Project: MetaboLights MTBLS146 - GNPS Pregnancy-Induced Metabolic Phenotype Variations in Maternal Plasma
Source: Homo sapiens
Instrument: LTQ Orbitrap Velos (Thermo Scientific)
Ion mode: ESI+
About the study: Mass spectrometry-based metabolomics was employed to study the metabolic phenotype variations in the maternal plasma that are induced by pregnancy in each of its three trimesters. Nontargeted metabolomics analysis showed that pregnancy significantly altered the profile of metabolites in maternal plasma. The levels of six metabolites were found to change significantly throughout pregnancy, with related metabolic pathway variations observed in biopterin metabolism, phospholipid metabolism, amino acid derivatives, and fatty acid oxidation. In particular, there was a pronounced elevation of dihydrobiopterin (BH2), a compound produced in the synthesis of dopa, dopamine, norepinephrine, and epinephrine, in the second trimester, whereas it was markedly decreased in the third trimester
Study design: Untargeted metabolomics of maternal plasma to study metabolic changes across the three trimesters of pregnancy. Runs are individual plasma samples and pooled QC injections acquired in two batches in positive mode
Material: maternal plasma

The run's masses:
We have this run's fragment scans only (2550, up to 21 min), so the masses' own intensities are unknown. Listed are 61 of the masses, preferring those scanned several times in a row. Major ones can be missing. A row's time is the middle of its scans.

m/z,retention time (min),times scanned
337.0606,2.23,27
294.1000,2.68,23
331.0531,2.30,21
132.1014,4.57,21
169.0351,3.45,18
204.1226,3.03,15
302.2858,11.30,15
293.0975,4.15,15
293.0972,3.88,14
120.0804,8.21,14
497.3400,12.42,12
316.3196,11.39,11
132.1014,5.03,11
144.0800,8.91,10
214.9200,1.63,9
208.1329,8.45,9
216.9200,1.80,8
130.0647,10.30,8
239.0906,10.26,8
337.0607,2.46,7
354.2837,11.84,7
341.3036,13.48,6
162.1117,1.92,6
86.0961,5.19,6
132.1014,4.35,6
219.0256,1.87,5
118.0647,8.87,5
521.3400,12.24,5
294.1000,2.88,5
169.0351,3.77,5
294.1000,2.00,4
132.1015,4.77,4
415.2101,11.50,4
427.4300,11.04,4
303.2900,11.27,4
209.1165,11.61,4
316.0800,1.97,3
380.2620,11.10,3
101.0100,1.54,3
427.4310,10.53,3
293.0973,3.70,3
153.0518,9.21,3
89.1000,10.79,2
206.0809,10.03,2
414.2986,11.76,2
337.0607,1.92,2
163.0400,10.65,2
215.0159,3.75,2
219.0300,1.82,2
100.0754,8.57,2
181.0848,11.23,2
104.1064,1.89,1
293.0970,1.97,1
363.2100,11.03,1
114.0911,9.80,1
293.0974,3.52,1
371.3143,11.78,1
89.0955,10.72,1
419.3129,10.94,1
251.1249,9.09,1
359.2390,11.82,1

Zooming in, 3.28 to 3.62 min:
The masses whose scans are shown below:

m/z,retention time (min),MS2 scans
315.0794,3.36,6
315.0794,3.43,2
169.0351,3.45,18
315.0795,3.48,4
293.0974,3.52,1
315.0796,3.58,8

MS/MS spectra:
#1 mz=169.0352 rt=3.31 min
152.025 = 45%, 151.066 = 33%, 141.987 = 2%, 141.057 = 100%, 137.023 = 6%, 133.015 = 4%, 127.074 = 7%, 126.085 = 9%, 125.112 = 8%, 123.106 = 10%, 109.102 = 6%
The ion is C5H5N4O3+. This scan alone may not settle the call. Some main peaks are unassigned, so the spectrum may be mixed.

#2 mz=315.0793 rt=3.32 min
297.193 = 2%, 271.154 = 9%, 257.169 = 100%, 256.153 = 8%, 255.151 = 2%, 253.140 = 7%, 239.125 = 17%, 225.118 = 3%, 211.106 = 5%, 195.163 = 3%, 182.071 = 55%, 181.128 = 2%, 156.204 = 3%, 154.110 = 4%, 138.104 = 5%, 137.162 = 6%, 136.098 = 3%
The ion is C10H16N2NaO8+. This scan alone may not settle the call. Some main peaks are unassigned, so the spectrum may be mixed.

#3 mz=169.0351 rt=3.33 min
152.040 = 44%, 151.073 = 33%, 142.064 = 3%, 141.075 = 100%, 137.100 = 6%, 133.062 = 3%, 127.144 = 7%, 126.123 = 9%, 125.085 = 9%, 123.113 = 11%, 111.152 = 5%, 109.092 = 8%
The ion is C5H5N4O3+. This scan alone may not settle the call. Some main peaks are unassigned, so the spectrum may be mixed.

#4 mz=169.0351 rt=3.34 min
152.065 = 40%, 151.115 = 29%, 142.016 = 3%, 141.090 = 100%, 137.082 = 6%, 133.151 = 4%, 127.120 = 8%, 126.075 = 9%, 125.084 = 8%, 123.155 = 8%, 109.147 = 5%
Best ion formula, uncertain: C5H5N4O3+. This scan alone may not settle the call. Some main peaks are unassigned, so the spectrum may be mixed.

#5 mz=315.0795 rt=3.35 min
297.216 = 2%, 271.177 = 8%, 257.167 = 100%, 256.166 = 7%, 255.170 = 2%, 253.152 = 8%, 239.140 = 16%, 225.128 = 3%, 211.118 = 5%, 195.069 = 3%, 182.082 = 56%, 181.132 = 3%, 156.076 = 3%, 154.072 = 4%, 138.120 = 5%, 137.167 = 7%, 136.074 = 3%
The ion is C10H16N2NaO8+. This scan alone may not settle the call. Some main peaks are unassigned, so the spectrum may be mixed.

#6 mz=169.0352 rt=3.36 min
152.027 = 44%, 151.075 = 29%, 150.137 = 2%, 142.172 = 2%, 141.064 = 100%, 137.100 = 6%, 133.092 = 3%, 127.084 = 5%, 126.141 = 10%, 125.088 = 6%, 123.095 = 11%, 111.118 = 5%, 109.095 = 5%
The ion is C5H5N4O3+. This scan alone may not settle the call. Some main peaks are unassigned, so the spectrum may be mixed.

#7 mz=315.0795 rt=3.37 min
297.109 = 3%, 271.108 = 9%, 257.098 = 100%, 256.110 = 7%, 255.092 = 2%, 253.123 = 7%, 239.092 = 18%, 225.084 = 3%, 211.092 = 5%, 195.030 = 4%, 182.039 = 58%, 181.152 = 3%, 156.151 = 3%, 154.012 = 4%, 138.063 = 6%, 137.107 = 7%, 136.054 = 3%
Best ion formula, uncertain: C10H16N2NaO8+. This scan alone may not settle the call. Some main peaks are unassigned, so the spectrum may be mixed.

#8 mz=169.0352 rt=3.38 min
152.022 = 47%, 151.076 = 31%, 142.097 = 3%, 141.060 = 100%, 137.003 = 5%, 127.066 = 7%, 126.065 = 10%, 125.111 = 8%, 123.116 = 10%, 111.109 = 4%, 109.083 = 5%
The ion is C5H5N4O3+. This scan alone may not settle the call. Some main peaks are unassigned, so the spectrum may be mixed.

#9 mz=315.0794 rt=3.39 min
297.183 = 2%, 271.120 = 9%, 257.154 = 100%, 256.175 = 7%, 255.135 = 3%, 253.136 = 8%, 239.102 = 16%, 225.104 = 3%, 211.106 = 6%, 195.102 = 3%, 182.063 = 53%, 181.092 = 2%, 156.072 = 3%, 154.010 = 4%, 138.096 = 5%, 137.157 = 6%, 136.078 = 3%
Best ion formula, uncertain: C10H16N2NaO8+. This scan alone may not settle the call. Some main peaks are unassigned, so the spectrum may be mixed.

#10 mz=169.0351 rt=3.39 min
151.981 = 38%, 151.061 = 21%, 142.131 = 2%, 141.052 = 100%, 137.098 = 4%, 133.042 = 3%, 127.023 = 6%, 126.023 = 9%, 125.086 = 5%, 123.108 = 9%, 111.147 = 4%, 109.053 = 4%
The ion is C5H5N4O3+. This scan alone may not settle the call. Some main peaks are unassigned, so the spectrum may be mixed.

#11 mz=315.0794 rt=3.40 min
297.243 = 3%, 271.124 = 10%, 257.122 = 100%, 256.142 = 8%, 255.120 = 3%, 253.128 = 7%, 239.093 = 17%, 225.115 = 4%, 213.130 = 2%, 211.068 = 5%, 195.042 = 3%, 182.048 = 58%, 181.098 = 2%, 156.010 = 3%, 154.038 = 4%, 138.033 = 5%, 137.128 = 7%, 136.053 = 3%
Best ion formula, uncertain: C10H16N2NaO8+. This scan alone may not settle the call. Some main peaks are unassigned, so the spectrum may be mixed.

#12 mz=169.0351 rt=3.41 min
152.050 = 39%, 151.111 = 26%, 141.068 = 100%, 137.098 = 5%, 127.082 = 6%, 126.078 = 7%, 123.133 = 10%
The ion is C5H5N4O3+. This scan alone may not settle the call. Some main peaks are unassigned, so the spectrum may be mixed.

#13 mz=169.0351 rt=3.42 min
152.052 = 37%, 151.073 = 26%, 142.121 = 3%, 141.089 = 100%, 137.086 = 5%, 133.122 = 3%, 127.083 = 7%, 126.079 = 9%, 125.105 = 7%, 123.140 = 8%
The ion is C5H5N4O3+. This scan alone may not settle the call. Some main peaks are unassigned, so the spectrum may be mixed.

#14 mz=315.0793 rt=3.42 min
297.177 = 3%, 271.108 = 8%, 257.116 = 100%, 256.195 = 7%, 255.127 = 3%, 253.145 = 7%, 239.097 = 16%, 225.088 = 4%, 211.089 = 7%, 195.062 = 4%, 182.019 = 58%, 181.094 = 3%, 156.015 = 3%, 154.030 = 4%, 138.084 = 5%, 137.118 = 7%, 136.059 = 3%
Best ion formula, uncertain: C10H16N2NaO8+. This scan alone may not settle the call. Some main peaks are unassigned, so the spectrum may be mixed.

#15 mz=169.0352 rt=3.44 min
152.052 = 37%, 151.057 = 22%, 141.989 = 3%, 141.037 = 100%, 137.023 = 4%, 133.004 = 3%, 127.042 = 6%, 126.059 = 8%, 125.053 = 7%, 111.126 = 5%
The ion is C5H5N4O3+. This scan alone may not settle the call.

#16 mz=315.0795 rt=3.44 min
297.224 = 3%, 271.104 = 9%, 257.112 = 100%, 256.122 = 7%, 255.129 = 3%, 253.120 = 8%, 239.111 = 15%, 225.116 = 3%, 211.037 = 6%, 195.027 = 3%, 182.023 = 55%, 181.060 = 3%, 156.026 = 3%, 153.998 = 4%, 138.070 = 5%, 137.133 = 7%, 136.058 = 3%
Best ion formula, uncertain: C10H16N2NaO8+. This scan alone may not settle the call. Some main peaks are unassigned, so the spectrum may be mixed.

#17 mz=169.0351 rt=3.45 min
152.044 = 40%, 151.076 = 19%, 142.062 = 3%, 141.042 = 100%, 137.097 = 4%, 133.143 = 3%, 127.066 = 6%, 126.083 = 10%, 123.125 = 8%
[M+H]+ of C5H4N4O3, probably Uric acid, O=c1[nH]c(=O)c2[nH]c(O)nc2[nH]1. This scan alone may not settle the call.
Ranked candidates for C5H4N4O3 [M+H]+: Uric acid, O=c1[nH]c(=O)c2[nH]c(O)nc2[nH]1 (0.76); not listed (0.24)
Peaks: 141.042 C4H5N4O2+ (loss of CO)

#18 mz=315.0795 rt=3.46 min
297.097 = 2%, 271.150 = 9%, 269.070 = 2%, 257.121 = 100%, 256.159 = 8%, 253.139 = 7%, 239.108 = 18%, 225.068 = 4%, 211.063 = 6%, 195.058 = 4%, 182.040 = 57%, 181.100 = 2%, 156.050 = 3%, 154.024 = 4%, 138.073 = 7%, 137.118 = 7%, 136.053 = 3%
Best ion formula, uncertain: C10H16N2NaO8+. Some main peaks are unassigned, so the spectrum may be mixed.

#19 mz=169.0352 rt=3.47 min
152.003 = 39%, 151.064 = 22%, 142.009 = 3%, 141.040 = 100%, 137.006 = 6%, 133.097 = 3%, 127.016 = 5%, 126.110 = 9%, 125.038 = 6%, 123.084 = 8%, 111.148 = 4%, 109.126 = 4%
[M+H]+ of C5H4N4O3, probably Uric acid, O=c1[nH]c(=O)c2[nH]c(O)nc2[nH]1. This scan alone may not settle the call.
Ranked candidates for C5H4N4O3 [M+H]+: Uric acid, O=c1[nH]c(=O)c2[nH]c(O)nc2[nH]1 (0.76); not listed (0.24)
Peaks: 141.040 C4H5N4O2+ (loss of CO)

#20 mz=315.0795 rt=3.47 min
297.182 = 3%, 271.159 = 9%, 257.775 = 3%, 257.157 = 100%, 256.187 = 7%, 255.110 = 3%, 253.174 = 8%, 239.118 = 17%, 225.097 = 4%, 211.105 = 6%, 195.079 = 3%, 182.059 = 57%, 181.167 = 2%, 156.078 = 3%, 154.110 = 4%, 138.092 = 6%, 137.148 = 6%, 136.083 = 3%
Best ion formula, uncertain: C10H16N2NaO8+. This scan alone may not settle the call. Some main peaks are unassigned, so the spectrum may be mixed.

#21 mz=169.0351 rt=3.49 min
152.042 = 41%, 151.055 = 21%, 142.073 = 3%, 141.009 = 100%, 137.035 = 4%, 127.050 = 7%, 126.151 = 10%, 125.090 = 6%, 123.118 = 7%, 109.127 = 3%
The ion is C5H5N4O3+. This scan alone may not settle the call. Some main peaks are unassigned, so the spectrum may be mixed.

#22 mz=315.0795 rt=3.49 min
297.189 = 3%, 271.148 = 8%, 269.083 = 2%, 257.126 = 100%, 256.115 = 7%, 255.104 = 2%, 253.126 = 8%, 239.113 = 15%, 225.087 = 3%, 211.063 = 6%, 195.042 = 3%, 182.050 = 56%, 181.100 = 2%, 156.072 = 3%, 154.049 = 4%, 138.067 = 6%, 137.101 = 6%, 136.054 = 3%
Best ion formula, uncertain: C10H16N2NaO8+. This scan alone may not settle the call. Some main peaks are unassigned, so the spectrum may be mixed.

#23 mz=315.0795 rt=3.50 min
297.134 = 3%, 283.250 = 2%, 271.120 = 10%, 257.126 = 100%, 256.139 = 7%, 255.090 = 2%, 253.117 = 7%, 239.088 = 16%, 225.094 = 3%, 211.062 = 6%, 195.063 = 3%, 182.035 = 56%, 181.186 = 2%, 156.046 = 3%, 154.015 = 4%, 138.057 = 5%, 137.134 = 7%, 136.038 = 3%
Best ion formula, uncertain: C10H16N2NaO8+. This scan alone may not settle the call. Some main peaks are unassigned, so the spectrum may be mixed.

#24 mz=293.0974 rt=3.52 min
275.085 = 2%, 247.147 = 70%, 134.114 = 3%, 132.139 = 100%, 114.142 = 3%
Best ion formula, uncertain: C10H17N2O8+. Another ion of the same compound would help confirm this. Some main peaks are unassigned, so the spectrum may be mixed.

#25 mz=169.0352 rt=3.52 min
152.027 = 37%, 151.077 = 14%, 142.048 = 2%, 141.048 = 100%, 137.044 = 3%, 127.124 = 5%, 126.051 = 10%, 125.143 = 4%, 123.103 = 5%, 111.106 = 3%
Best ion formula, uncertain: C5H5N4O3+. This scan alone may not settle the call. Some main peaks are unassigned, so the spectrum may be mixed.

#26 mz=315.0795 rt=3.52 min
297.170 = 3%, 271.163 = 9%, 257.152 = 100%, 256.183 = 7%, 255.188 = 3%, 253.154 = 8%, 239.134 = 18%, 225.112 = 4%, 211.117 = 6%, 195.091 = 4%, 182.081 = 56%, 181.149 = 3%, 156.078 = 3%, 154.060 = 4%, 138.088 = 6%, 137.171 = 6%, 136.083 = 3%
The ion is C10H16N2NaO8+. This scan alone may not settle the call. Some main peaks are unassigned, so the spectrum may be mixed.

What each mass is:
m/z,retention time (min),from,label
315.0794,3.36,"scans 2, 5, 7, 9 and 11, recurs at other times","probably C10H16N2NaO8+ (the spectrum may be mixed) (perhaps background, or a peak's tail)"
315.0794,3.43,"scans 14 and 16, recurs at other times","tentatively C10H16N2NaO8+ (the spectrum may be mixed) (perhaps background, or a peak's tail)"
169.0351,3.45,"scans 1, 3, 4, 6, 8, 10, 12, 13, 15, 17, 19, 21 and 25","likely Uric acid, C5H4N4O3 [M+H]+"
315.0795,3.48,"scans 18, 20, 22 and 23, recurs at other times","tentatively C10H16N2NaO8+ (the spectrum may be mixed) (perhaps background, or a peak's tail)"
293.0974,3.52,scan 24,tentatively C10H17N2O8+ (the spectrum may be mixed)
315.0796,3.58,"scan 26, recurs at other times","probably C10H16N2NaO8+ (the spectrum may be mixed) (perhaps background, or a peak's tail)"